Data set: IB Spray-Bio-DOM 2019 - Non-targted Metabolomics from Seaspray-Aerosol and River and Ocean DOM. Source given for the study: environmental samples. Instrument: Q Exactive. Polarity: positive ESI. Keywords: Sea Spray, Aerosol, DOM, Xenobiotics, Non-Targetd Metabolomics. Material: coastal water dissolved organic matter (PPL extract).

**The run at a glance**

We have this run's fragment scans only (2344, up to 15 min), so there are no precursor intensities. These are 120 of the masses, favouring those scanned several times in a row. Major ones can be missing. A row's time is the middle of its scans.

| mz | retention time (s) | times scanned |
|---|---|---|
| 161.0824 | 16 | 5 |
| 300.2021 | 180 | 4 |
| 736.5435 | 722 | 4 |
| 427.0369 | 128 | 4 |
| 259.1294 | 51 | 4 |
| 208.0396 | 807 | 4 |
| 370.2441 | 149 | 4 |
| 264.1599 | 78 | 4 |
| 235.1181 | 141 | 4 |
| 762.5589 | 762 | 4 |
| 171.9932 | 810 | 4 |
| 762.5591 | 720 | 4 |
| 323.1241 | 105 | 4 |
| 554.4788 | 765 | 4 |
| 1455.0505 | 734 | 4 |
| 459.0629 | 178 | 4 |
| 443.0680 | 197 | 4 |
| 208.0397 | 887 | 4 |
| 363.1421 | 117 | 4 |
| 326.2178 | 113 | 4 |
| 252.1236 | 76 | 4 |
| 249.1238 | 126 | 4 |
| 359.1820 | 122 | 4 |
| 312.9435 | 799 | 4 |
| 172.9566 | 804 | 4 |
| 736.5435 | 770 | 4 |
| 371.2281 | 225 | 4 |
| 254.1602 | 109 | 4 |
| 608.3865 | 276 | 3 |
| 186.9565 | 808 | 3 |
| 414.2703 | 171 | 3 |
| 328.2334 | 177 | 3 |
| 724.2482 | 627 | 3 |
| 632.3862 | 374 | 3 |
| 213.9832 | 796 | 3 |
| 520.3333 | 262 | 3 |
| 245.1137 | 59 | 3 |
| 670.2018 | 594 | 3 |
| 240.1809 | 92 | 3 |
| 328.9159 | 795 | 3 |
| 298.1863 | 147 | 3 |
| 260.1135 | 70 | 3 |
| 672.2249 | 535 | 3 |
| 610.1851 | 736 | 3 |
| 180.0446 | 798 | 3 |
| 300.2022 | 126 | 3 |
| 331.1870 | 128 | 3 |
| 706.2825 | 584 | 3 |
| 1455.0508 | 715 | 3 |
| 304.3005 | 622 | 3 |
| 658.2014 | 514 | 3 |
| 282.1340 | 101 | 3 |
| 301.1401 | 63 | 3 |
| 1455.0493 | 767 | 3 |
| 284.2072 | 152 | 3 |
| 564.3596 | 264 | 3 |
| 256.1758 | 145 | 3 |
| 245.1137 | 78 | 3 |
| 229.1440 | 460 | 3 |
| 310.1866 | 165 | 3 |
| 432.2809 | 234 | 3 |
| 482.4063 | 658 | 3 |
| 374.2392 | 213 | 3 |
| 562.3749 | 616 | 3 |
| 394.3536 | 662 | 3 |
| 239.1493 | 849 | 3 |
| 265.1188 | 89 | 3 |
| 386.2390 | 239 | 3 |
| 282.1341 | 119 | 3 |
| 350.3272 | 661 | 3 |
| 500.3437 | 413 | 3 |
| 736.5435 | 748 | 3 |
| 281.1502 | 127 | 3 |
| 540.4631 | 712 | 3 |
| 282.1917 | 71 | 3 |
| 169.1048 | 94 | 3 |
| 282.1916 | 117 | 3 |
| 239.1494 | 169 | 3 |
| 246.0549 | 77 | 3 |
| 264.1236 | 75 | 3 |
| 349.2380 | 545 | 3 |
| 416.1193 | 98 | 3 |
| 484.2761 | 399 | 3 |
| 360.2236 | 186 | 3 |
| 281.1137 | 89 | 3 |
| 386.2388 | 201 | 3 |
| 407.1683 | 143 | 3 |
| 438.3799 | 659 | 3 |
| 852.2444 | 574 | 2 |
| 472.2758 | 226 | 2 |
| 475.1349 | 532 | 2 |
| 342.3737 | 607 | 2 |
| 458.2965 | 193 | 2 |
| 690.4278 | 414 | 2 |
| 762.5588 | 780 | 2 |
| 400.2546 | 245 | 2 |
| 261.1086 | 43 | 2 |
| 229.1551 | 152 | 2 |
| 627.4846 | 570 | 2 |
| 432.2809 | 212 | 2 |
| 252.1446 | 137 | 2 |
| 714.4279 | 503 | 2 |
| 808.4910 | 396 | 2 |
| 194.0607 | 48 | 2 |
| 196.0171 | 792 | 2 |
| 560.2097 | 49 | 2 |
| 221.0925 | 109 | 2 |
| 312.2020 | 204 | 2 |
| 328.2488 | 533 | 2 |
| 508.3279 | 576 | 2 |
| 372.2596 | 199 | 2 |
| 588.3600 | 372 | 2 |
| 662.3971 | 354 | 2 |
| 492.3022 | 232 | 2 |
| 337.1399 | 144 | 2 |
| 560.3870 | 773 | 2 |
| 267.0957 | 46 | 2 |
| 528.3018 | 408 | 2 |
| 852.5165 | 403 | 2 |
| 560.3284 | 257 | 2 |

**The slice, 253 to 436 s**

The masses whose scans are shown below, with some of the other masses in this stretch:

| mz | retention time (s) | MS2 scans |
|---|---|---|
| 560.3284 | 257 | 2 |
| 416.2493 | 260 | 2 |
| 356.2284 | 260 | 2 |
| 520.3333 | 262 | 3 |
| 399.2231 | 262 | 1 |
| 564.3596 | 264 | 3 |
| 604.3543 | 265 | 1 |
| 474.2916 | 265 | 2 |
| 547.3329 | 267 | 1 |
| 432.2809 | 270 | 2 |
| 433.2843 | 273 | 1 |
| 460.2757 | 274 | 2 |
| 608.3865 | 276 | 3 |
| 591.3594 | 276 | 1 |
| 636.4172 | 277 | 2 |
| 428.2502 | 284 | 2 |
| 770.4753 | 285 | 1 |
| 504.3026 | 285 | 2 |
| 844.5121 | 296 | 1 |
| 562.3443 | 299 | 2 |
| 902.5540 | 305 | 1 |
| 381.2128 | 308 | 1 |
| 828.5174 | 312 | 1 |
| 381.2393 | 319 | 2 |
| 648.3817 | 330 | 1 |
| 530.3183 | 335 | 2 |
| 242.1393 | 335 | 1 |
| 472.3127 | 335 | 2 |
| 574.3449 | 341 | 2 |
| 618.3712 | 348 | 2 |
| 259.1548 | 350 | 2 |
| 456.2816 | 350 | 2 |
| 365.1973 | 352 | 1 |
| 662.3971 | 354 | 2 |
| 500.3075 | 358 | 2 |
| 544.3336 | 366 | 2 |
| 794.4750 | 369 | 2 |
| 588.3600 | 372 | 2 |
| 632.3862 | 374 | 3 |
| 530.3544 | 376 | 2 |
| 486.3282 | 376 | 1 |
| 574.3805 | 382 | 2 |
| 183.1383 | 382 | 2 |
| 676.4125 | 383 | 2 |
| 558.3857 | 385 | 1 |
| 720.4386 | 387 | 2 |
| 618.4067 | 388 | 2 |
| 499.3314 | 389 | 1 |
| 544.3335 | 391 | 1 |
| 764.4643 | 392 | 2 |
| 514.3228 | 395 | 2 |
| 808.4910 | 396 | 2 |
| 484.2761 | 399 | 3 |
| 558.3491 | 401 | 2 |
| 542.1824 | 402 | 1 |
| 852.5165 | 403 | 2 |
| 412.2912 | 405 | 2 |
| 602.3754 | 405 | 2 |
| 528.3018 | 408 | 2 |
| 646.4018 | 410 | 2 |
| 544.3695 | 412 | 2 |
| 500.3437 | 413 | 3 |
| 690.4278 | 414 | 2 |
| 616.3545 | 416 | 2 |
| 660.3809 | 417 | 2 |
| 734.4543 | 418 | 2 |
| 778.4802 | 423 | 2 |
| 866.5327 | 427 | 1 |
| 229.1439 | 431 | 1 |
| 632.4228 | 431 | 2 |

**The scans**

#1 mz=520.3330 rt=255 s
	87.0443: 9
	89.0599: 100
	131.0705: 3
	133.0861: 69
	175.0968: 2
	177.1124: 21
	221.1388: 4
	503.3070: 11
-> Putatively undecaethylene glycol (C22H46O12, [M+NH4]+): OCCOCCOCCOCCOCCOCCOCCOCCOCCOCCOCCO. (Organic oxygen compounds > Organooxygen compounds).
Assigned peaks: 503.3070: C22H47O12+ (NH3 lost); 221.1388: C10H21O5+; 177.1124: C8H17O4+; 175.0968: C8H15O4+; 131.0705: C6H11O3+; 89.0599: C4H9O2+; 87.0443: C4H7O2+

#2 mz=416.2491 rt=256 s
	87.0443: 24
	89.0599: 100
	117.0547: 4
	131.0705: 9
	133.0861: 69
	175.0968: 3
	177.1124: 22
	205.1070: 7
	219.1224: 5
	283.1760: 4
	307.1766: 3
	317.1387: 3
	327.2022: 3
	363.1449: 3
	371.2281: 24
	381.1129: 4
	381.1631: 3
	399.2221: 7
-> C17H38NO10+; most likely C17H34O10 as [M+NH4]+. No structure assigned. Confidence 0.91.
Assigned peaks: 399.2221: C17H35O10+ (NH3 lost); 371.2281: C16H35O9+ (CH3NO lost); 219.1224: C10H19O5+; 205.1070: C9H17O5+; 177.1124: C8H17O4+; 131.0705: C6H11O3+; 117.0547: C5H9O3+; 89.0599: C4H9O2+; 87.0443: C4H7O2+
Chance of each structure for C17H34O10 [M+NH4]+: O=COCCOCCOCCOCCOCCOCCOCCOCCO (in silico), p=20%; none of these, p=80%

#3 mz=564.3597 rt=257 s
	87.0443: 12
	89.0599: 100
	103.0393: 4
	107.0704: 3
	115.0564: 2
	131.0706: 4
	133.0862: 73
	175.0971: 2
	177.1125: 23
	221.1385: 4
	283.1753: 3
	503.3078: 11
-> Level 3: C24H50O13 | [M+NH4]+ | dodecaethylene glycol or isomer | OCCOCCOCCOCCOCCOCCOCCOCCOCCOCCOCCOCCO. Compound class: Organic oxygen compounds > Organooxygen compounds.
Assigned peaks: 221.1385: C10H21O5+; 177.1125: C8H17O4+; 175.0971: C8H15O4+; 131.0706: C6H11O3+; 89.0599: C4H9O2+; 87.0443: C4H7O2+

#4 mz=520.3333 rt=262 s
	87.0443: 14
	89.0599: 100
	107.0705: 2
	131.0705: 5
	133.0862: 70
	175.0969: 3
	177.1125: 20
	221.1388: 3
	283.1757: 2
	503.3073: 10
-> Neutral formula C22H46O12 ([M+NH4]+); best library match undecaethylene glycol, SMILES OCCOCCOCCOCCOCCOCCOCCOCCOCCOCCOCCO. Belongs to Organic oxygen compounds / Organooxygen compounds.
Assigned peaks: 503.3073: C22H47O12+ (NH3 lost); 221.1388: C10H21O5+; 177.1125: C8H17O4+; 175.0969: C8H15O4+; 131.0705: C6H11O3+; 89.0599: C4H9O2+; 87.0443: C4H7O2+

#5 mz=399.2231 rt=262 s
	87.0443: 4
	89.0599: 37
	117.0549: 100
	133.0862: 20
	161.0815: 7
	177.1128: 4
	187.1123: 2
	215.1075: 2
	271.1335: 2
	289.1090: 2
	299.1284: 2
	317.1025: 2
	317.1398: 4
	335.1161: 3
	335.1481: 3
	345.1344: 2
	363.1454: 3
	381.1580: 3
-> Elutes with scan 2, and the two masses fit one molecule, C17H34O10, as [M+NH4]+ there and [M+H]+ here. Tentatively COC(=O)COCCOCCOCCOCCOCCOCCOCCO or a related isomer (C17H34O10, [M+H]+). Confidence 0.51.
Assigned peaks: 161.0815: C7H13O4+; 117.0549: C5H9O3+; 89.0599: C4H9O2+; 87.0443: C4H7O2+
Chance of each structure for C17H34O10 [M+H]+: COC(=O)COCCOCCOCCOCCOCCOCCOCCO, p=35%; O=C(O)CCOCCOCCOCCOCCOCCOCCOCCO, p=5%; none of these, p=60%

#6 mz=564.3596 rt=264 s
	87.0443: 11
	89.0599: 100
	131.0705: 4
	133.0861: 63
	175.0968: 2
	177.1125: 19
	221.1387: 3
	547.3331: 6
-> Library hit: dodecaethylene glycol; C24H50O13; [M+NH4]+; OCCOCCOCCOCCOCCOCCOCCOCCOCCOCCOCCOCCO. Class: Organic oxygen compounds / Organooxygen compounds.
Assigned peaks: 547.3331: C24H51O13+ (NH3 lost); 221.1387: C10H21O5+; 177.1125: C8H17O4+; 175.0968: C8H15O4+; 131.0705: C6H11O3+; 89.0599: C4H9O2+; 87.0443: C4H7O2+

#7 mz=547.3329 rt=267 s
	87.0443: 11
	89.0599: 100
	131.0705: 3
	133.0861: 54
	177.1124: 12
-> Comes out with scan 6, and together they fit one molecule, C24H50O13, as [M+NH4]+ there and [M+H]+ here. Likely dodecaethylene glycol, OCCOCCOCCOCCOCCOCCOCCOCCOCCOCCOCCOCCO (C24H50O13, [M+H]+). Confidence 0.84. Class: Organooxygen compounds.
Assigned peaks: 177.1124: C8H17O4+; 89.0599: C4H9O2+; 87.0443: C4H7O2+
Chance of each structure for C24H50O13 [M+H]+: dodecaethylene glycol, OCCOCCOCCOCCOCCOCCOCCOCCOCCOCCOCCOCCO, p=84%; none of these, p=16%

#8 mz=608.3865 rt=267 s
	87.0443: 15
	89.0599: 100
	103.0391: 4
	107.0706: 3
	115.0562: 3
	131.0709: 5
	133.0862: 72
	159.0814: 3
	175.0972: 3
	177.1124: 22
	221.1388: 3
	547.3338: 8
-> [M+NH4]+ of C26H54O14. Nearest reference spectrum HO-PEG13-OH, C(COCCOCCOCCOCCOCCOCCOCCO)OCCOCCOCCOCCOCCO; the fit is partial, so an isomer is as likely.
Assigned peaks: 221.1388: C10H21O5+; 177.1124: C8H17O4+; 89.0599: C4H9O2+; 87.0443: C4H7O2+

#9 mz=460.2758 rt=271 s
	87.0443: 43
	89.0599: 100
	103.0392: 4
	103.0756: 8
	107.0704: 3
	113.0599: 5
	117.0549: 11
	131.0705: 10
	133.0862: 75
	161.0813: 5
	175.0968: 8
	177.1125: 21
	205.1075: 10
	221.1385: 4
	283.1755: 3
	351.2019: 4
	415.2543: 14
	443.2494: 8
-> C19H42NO11+; most likely C19H38O11 as [M+NH4]+. No structure assigned. Confidence 0.93. Class: Carboxylic acids and derivatives.
Assigned peaks: 443.2494: C19H39O11+ (NH3 lost); 415.2543: C18H39O10+ (CH3NO lost); 351.2019: C16H31O8+; 205.1075: C9H17O5+; 177.1125: C8H17O4+; 175.0968: C8H15O4+; 161.0813: C7H13O4+; 131.0705: C6H11O3+; 117.0549: C5H9O3+; 113.0599: C6H9O2+; 103.0756: C5H11O2+; 89.0599: C4H9O2+; 87.0443: C4H7O2+
Chance of each structure for C19H38O11 [M+NH4]+: O=COCCOCCOCCOCCOCCOCCOCCOCCOCCO (in silico), p=18%; O=C(O)CCOCCOCCOCCOCCOCCOCCOCCOCCO, p=12%; none of these, p=70%

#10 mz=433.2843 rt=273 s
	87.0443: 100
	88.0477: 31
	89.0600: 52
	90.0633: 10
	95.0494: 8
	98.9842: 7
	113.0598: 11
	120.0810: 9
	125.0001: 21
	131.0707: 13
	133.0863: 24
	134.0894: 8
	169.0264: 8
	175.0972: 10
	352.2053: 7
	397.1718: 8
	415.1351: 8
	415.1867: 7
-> Fragments with one fitting formula: 131.0707 C6H11O3+, 120.0810 C8H10N+, 113.0598 C6H9O2+, 95.0494 C6H7O+, 89.0600 C4H9O2+, 87.0443 C4H7O2+. Commonly read as 89.0600 (polyethylene glycol unit), though other structures fit. No formula scored well. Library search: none.

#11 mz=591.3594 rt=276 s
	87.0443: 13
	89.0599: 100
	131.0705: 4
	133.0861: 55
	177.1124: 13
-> Comes out with scan 8, and the two masses fit one molecule, C26H54O14, as [M+NH4]+ there and [M+H]+ here. C26H54O14, seen as [M+H]+. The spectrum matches HO-PEG13-OH, C(COCCOCCOCCOCCO)OCCOCCOCCOCCOCCOCCOCCOCCO (MSI level 2).
Assigned peaks: 177.1124: C8H17O4+; 131.0705: C6H11O3+; 89.0599: C4H9O2+; 87.0443: C4H7O2+

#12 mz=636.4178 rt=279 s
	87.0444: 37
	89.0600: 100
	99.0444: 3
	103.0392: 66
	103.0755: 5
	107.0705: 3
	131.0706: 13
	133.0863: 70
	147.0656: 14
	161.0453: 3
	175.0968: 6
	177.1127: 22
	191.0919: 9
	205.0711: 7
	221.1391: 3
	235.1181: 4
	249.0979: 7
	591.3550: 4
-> C28H62NO14+; most likely C28H58O14 as [M+NH4]+. No structure assigned. Confidence 0.89. Class: Organooxygen compounds.
Assigned peaks: 249.0979: C10H17O7+; 205.0711: C8H13O6+; 191.0919: C8H15O5+; 177.1127: C8H17O4+; 175.0968: C8H15O4+; 147.0656: C6H11O4+; 131.0706: C6H11O3+; 103.0755: C5H11O2+; 103.0392: C4H7O3+; 89.0600: C4H9O2+; 87.0444: C4H7O2+
Chance of each structure for C28H58O14 [M+NH4]+: CCOCCOCCOCCOCCOCCOCCOCCOCCOCCOCCOCCOCCOCCO, p=19%; OCCOCCOCCOCCOCCOCCOCCCCOCCOCCOCCOCCOCCOCCO (in silico), p=13%; none of these, p=68%

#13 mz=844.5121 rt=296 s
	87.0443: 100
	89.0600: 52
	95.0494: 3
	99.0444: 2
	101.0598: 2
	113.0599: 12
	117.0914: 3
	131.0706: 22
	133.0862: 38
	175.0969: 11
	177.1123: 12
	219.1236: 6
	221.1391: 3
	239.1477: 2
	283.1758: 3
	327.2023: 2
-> Fragments with one fitting formula: 131.0706 C6H11O3+, 113.0599 C6H9O2+, 89.0600 C4H9O2+, 87.0443 C4H7O2+. Commonly read as 89.0600 (polyethylene glycol unit), though other structures fit. No formula scored well. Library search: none.

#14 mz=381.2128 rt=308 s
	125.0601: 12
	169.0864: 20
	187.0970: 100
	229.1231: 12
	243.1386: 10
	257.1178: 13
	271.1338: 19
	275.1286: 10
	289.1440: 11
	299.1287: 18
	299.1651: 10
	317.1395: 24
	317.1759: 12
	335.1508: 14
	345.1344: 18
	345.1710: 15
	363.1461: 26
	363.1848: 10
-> Ion formula probably C17H33O9+. This ion alone may not settle the call. Much of the strong signal is not assigned to this ion.

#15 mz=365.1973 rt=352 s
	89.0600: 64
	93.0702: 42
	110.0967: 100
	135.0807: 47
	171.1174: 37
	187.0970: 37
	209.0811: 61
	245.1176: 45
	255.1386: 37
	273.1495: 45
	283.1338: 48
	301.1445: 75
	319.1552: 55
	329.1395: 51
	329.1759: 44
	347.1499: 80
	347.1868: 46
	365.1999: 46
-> Ion formula probably C20H29O6+. This scan alone may not settle the call. Confidence 0.87.
Assigned peaks: 365.1999: C20H29O6+ precursor; 347.1868: C20H27O5+ (H2O lost); 329.1759: C20H25O4+ (2 H2O lost); 319.1552: C18H23O5+ (C2H6O lost); 301.1445: C18H21O4+; 283.1338: C18H19O3+; 273.1495: C17H21O3+ (C3H8O3 lost); 255.1386: C17H19O2+; 245.1176: C15H17O3+ (C5H12O3 lost); 209.0811: C11H13O4+ (C9H16O2 lost); 187.0970: C9H15O4+ (C11H14O2 lost); 171.1174: C13H15+ (C7H14O6 lost); 135.0807: C9H11O+; 93.0702: C7H9+; 89.0600: C4H9O2+

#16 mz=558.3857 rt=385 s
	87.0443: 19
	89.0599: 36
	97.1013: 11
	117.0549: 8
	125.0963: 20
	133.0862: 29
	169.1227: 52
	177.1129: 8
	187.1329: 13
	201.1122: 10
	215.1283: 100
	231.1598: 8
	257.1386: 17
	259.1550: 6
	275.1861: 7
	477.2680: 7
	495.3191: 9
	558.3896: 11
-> Fragments with one fitting formula: 169.1227 C10H17O2+, 125.0963 C8H13O+, 117.0549 C5H9O3+, 97.1013 C7H13+, 89.0599 C4H9O2+, 87.0443 C4H7O2+. Commonly read as 89.0599 (polyethylene glycol unit), though other structures fit. Formula candidates: C26H56NO11+ 0.44. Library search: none.

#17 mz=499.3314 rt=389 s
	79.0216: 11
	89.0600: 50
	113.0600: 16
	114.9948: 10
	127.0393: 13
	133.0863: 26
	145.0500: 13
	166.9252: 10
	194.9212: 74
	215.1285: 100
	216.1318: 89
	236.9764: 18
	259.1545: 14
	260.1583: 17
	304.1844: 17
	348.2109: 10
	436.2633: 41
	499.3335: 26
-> Ion formula probably C23H48NO10+. The selected precursor is its M+1 isotope peak.

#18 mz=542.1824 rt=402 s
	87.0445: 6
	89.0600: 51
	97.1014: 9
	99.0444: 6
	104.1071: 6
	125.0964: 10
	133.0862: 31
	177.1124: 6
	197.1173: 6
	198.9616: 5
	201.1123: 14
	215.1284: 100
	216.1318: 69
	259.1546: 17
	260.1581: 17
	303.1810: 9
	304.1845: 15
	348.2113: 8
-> Fragments with one fitting formula: 125.0964 C8H13O+, 104.1071 C5H14NO+, 99.0444 C5H7O2+, 97.1014 C7H13+, 89.0600 C4H9O2+, 87.0445 C4H7O2+. Commonly read as 89.0600 (polyethylene glycol unit), though other structures fit. No formula scored well. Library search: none.

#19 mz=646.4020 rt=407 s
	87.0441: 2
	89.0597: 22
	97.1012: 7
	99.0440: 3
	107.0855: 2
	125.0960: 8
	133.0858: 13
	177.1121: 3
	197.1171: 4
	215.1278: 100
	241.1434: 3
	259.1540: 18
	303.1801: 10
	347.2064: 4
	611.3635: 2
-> C29H60NO14+; most likely C29H56O14 as [M+NH4]+. No structure assigned. Confidence 0.99.
Assigned peaks: 347.2064: C17H31O7+; 303.1801: C15H27O6+; 259.1540: C13H23O5+; 215.1278: C11H19O4+; 125.0960: C8H13O+; 97.1012: C7H13+; 89.0597: C4H9O2+
Chance of each structure for C29H56O14 [M+NH4]+: O=C(O)CCCCCCCC(=O)OCCOCCOCCOCCOCCOCCOCCOCCOCCOCCO (in silico), p=16%; none of these, p=84%

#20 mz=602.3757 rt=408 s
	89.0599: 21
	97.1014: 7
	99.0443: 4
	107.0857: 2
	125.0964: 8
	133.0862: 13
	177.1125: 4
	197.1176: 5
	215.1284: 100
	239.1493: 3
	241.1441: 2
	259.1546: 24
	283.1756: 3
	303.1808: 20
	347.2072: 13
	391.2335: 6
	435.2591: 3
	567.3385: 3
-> C27H56NO13+; most likely C27H52O13 as [M+NH4]+. No structure assigned. Confidence 0.98.
Assigned peaks: 303.1808: C15H27O6+; 259.1546: C13H23O5+; 215.1284: C11H19O4+; 197.1176: C11H17O3+; 125.0964: C8H13O+; 97.1014: C7H13+; 89.0599: C4H9O2+
Chance of each structure for C27H52O13 [M+NH4]+: O=C(O)CCCCCCCC(=O)OCCOCCOCCOCCOCCOCCOCCOCCOCCO (in silico), p=15%; O=C(CCCCCCCC(=O)OCCOCCOCCOCCOCCO)OCCOCCOCCOCCO (in silico), p=7%; none of these, p=78%

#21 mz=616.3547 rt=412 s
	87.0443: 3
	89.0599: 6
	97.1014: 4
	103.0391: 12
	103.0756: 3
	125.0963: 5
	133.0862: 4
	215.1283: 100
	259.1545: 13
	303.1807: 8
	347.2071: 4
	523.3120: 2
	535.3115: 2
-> C27H54NO14+; most likely C27H50O14 as [M+NH4]+. No structure assigned. Confidence 0.99. Class: Carboxylic acids and derivatives.
Assigned peaks: 303.1807: C15H27O6+; 259.1545: C13H23O5+; 215.1283: C11H19O4+; 125.0963: C8H13O+; 103.0391: C4H7O3+; 89.0599: C4H9O2+

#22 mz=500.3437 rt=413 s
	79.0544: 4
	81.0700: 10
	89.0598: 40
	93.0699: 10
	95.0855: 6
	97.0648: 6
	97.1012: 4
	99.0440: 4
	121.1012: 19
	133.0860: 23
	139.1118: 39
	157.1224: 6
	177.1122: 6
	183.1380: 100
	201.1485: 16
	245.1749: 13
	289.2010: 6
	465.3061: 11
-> C23H50NO10+; most likely C23H46O10 as [M+NH4]+. No structure assigned. Confidence 0.99.
Assigned peaks: 465.3061: C23H45O9+ (H2O + NH3 lost); 245.1749: C13H25O4+; 201.1485: C11H21O3+; 183.1380: C11H19O2+; 177.1122: C8H17O4+; 157.1224: C9H17O2+; 139.1118: C9H15O+; 121.1012: C9H13+; 99.0440: C5H7O2+; 97.0648: C6H9O+; 95.0855: C7H11+; 93.0699: C7H9+; 89.0598: C4H9O2+; 81.0700: C6H9+

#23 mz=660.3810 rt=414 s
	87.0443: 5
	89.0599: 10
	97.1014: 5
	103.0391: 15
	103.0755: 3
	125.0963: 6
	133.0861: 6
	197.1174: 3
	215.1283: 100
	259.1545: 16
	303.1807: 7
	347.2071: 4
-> C29H58NO15+; most likely C29H54O15 as [M+NH4]+. No structure assigned. Confidence 0.99. Class: Carboxylic acids and derivatives.
Assigned peaks: 303.1807: C15H27O6+; 259.1545: C13H23O5+; 215.1283: C11H19O4+; 125.0963: C8H13O+; 103.0391: C4H7O3+; 97.1014: C7H13+; 89.0599: C4H9O2+; 87.0443: C4H7O2+
Chance of each structure for C29H54O15 [M+NH4]+: O=C(O)CCCCCCCC(=O)OCCOCCOCCOCCOCCOCCOCCOCCOCCOCC(=O)O (in silico), p=22%; none of these, p=78%

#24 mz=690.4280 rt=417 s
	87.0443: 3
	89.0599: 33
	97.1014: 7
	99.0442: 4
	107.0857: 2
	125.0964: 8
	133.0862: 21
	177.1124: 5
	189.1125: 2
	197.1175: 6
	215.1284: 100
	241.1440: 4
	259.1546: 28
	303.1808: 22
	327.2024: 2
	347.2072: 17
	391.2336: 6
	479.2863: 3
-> C31H64NO15+; most likely C31H60O15 as [M+NH4]+. No structure assigned. Confidence 0.97.
Assigned peaks: 347.2072: C17H31O7+; 303.1808: C15H27O6+; 259.1546: C13H23O5+; 215.1284: C11H19O4+; 197.1175: C11H17O3+; 177.1124: C8H17O4+; 125.0964: C8H13O+; 99.0442: C5H7O2+; 97.1014: C7H13+; 89.0599: C4H9O2+
Chance of each structure for C31H60O15 [M+NH4]+: O=C(O)CCCCCCCC(=O)OCCOCCOCCOCCOCCOCCOCCOCCOCCOCCOCCO (in silico), p=20%; none of these, p=80%

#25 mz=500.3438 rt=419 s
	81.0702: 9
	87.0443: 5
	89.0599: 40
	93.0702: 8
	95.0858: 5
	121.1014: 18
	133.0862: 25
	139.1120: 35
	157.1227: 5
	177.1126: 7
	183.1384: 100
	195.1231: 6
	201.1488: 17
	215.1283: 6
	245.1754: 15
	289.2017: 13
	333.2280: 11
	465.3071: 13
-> C23H50NO10+; most likely C23H46O10 as [M+NH4]+. No structure assigned. Confidence 0.99.
Assigned peaks: 465.3071: C23H45O9+ (H2O + NH3 lost); 245.1754: C13H25O4+; 215.1283: C11H19O4+; 201.1488: C11H21O3+; 195.1231: C8H19O5+; 183.1384: C11H19O2+; 177.1126: C8H17O4+; 157.1227: C9H17O2+; 139.1120: C9H15O+; 121.1014: C9H13+; 95.0858: C7H11+; 93.0702: C7H9+; 89.0599: C4H9O2+; 87.0443: C4H7O2+; 81.0702: C6H9+

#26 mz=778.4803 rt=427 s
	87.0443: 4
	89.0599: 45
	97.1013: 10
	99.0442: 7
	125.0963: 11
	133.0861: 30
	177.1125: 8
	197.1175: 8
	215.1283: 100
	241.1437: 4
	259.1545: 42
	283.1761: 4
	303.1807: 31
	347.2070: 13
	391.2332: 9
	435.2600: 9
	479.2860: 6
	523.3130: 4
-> C35H72NO17+; most likely C35H68O17 as [M+NH4]+. No structure assigned. Confidence 0.97.
Assigned peaks: 391.2332: C19H35O8+; 347.2070: C17H31O7+; 303.1807: C15H27O6+; 259.1545: C13H23O5+; 241.1437: C13H21O4+; 215.1283: C11H19O4+; 197.1175: C11H17O3+; 177.1125: C8H17O4+; 125.0963: C8H13O+; 99.0442: C5H7O2+; 97.1013: C7H13+; 89.0599: C4H9O2+; 87.0443: C4H7O2+
Chance of each structure for C35H68O17 [M+NH4]+: O=C(O)CCCCCCCC(=O)OCCOCCOCCOCCOCCOCCOCCOCCOCCOCCOCCOCCOCCO (in silico), p=22%; none of these, p=78%

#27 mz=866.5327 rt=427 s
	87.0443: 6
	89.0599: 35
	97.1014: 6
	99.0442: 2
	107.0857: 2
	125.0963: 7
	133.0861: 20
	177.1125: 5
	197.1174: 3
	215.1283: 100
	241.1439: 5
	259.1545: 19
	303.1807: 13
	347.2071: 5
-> Ion formula probably C39H80NO19+. Confidence 0.69.
Assigned peaks: 347.2071: C17H31O7+; 303.1807: C15H27O6+; 259.1545: C13H23O5+; 241.1439: C13H21O4+; 215.1283: C11H19O4+; 177.1125: C8H17O4+; 125.0963: C8H13O+; 97.1014: C7H13+; 89.0599: C4H9O2+; 87.0443: C4H7O2+
Chance of each structure for C39H76O19 [M+NH4]+: COC(=O)CCCCCCC(=O)OCCOCCOCCOCCOCCOCCOCCOCCOCCOCCOCCOCCOCCOCCOCCO (in silico), p=14%; none of these, p=86%

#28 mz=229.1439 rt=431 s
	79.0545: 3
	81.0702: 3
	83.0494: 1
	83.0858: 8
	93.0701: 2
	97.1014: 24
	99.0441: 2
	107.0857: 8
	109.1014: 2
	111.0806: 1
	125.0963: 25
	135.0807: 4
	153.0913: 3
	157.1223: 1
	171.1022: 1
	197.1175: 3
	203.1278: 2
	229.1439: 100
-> The ion is C12H21O4+. Confidence 1.00.
Assigned peaks: 229.1439: C12H21O4+ precursor; 203.1278: C10H19O4+ (C2H2 lost); 197.1175: C11H17O3+ (CH4O lost); 171.1022: C9H15O3+ (C3H6O lost); 153.0913: C9H13O2+ (C3H8O2 lost); 135.0807: C9H11O+; 125.0963: C8H13O+ (C4H8O3 lost); 109.1014: C8H13+ (C4H8O4 lost); 107.0857: C8H11+ (C4H10O4 lost); 99.0441: C5H7O2+ (C7H14O2 lost); 97.1014: C7H13+ (C5H8O4 lost); 93.0701: C7H9+ (C5H12O4 lost); 83.0858: C6H11+ (C6H10O4 lost); 81.0702: C6H9+ (C6H12O4 lost); 79.0545: C6H7+ (C6H14O4 lost)

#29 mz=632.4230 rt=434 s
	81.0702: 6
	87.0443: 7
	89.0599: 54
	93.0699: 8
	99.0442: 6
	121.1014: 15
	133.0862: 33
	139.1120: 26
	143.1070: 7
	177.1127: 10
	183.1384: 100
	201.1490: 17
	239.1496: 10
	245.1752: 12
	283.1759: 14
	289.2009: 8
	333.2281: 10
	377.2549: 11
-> C29H62NO13+; most likely C29H58O13 as [M+NH4]+. No structure assigned. Confidence 0.97.
Assigned peaks: 333.2281: C17H33O6+; 289.2009: C15H29O5+; 283.1759: C12H27O7+; 245.1752: C13H25O4+; 239.1496: C10H23O6+; 201.1490: C11H21O3+; 183.1384: C11H19O2+; 177.1127: C8H17O4+; 143.1070: C8H15O2+; 139.1120: C9H15O+; 121.1014: C9H13+; 99.0442: C5H7O2+; 93.0699: C7H9+; 89.0599: C4H9O2+; 87.0443: C4H7O2+; 81.0702: C6H9+

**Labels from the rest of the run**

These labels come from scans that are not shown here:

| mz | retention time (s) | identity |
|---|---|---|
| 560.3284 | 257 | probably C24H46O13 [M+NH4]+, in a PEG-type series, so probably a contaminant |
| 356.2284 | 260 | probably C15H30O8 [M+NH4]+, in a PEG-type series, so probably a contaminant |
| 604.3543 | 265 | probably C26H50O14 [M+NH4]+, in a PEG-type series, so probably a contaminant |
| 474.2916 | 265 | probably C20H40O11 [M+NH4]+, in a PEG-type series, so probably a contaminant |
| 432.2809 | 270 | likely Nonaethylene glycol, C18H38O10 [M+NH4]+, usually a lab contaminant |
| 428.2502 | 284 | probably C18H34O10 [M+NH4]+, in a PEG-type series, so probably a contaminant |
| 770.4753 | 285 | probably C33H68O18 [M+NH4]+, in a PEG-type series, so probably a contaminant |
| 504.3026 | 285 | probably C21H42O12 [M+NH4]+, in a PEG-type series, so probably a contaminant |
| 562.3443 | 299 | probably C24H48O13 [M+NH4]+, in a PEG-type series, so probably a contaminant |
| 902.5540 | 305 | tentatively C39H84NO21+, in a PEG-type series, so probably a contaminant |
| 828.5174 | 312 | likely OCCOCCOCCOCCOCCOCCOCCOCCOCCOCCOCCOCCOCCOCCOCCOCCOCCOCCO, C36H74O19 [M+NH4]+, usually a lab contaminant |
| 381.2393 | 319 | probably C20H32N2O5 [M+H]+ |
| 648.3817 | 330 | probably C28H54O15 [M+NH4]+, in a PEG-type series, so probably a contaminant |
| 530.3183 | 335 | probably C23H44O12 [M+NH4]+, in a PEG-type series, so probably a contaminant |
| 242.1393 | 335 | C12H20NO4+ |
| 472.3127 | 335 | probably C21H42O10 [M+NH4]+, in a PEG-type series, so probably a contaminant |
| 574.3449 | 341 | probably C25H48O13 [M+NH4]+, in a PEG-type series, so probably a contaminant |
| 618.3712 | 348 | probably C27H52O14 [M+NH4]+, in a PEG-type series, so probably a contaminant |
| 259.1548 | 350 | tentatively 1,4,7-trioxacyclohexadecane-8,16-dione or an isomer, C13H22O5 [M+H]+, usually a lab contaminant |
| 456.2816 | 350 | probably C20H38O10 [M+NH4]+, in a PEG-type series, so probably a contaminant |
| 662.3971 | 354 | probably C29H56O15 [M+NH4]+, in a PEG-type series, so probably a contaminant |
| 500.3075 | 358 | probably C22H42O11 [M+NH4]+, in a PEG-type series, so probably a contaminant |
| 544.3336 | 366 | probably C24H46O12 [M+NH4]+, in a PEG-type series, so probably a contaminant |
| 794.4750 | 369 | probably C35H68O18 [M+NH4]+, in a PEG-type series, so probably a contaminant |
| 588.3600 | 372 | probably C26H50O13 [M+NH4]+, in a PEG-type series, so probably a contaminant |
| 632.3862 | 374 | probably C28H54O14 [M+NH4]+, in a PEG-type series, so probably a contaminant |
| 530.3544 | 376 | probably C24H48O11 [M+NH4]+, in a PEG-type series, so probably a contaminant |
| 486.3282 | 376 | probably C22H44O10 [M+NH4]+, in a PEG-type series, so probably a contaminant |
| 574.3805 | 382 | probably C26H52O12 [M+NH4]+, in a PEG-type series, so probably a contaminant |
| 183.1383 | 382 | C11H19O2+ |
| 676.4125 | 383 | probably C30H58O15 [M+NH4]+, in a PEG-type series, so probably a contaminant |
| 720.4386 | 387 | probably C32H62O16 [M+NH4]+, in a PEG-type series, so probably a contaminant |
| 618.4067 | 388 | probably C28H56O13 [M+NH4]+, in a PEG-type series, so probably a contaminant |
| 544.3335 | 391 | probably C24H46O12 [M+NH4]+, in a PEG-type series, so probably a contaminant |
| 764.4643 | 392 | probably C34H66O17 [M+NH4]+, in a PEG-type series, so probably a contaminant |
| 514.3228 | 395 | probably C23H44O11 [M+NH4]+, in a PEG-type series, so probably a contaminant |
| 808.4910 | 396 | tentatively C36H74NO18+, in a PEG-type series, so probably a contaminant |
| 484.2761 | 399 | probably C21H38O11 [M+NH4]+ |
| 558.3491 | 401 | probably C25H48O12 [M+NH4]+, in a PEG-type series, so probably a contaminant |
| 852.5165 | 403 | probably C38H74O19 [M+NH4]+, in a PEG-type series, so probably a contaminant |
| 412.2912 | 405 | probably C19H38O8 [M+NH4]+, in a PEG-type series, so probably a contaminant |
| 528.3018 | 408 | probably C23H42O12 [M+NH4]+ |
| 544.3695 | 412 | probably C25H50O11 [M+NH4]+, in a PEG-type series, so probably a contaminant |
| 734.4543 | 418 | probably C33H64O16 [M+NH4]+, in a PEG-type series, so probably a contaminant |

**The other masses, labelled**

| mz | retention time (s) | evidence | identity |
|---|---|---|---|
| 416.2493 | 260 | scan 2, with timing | probably [M+NH4]+ of the molecule that gives 399.2231 (tentatively COC(=O)COCCOCCOCCOCCOCCOCCOCCO or an isomer), usually a lab contaminant |
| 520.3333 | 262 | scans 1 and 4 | putatively undecaethylene glycol, C22H46O12 [M+NH4]+, usually a lab contaminant |
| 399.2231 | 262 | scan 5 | tentatively COC(=O)COCCOCCOCCOCCOCCOCCOCCO or an isomer, C17H34O10 [M+H]+, usually a lab contaminant |
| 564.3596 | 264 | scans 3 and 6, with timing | probably [M+NH4]+ of the molecule that gives 547.3329 (likely dodecaethylene glycol), usually a lab contaminant |
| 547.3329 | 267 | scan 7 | likely dodecaethylene glycol, C24H50O13 [M+H]+, usually a lab contaminant |
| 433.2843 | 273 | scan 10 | unlabelled |
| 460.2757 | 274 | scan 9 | probably C19H38O11 [M+NH4]+, in a PEG-type series, so probably a contaminant |
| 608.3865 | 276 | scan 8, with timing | probably [M+NH4]+ of the molecule that gives 591.3594 (putatively HO-PEG13-OH), usually a lab contaminant |
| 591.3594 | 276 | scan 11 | putatively HO-PEG13-OH, C26H54O14 [M+H]+, usually a lab contaminant |
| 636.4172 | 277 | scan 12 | probably C28H58O14 [M+NH4]+, in a PEG-type series, so probably a contaminant |
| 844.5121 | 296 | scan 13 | unlabelled |
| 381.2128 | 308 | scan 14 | tentatively C17H33O9+ (the spectrum may be mixed), in a PEG-type series, so probably a contaminant |
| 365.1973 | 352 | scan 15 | tentatively C20H29O6+ |
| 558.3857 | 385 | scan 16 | unlabelled |
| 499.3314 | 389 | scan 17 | perhaps an isotope peak of C23H48NO10+ |
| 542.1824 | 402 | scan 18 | unlabelled |
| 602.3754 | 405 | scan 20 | probably C27H52O13 [M+NH4]+, in a PEG-type series, so probably a contaminant |
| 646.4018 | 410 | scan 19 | probably C29H56O14 [M+NH4]+, in a PEG-type series, so probably a contaminant |
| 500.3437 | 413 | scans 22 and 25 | probably C23H46O10 [M+NH4]+, in a PEG-type series, so probably a contaminant |
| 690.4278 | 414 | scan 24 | probably C31H60O15 [M+NH4]+, in a PEG-type series, so probably a contaminant |
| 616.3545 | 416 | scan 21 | probably C27H50O14 [M+NH4]+, in a PEG-type series, so probably a contaminant |
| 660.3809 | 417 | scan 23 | probably C29H54O15 [M+NH4]+, in a PEG-type series, so probably a contaminant |
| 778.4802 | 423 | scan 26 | probably C35H68O17 [M+NH4]+, in a PEG-type series, so probably a contaminant |
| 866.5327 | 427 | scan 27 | tentatively C39H80NO19+, in a PEG-type series, so probably a contaminant |
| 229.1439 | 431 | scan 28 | C12H21O4+ |
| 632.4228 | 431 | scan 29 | probably C29H58O13 [M+NH4]+, in a PEG-type series, so probably a contaminant |

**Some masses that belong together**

- At 262 s, 2 masses probably come from one molecule, tentatively COC(=O)COCCOCCOCCOCCOCCOCCOCCO or an isomer (C17H34O10), usually a lab contaminant: 399.2231 [M+H]+ and 416.2493 [M+NH4]+.
- At 267 s, 2 masses probably come from one molecule, likely dodecaethylene glycol (C24H50O13), usually a lab contaminant: 547.3329 [M+H]+ and 564.3596 [M+NH4]+.
- At 276 s, 2 masses probably come from one molecule, putatively HO-PEG13-OH (C26H54O14), usually a lab contaminant: 591.3594 [M+H]+ and 608.3865 [M+NH4]+.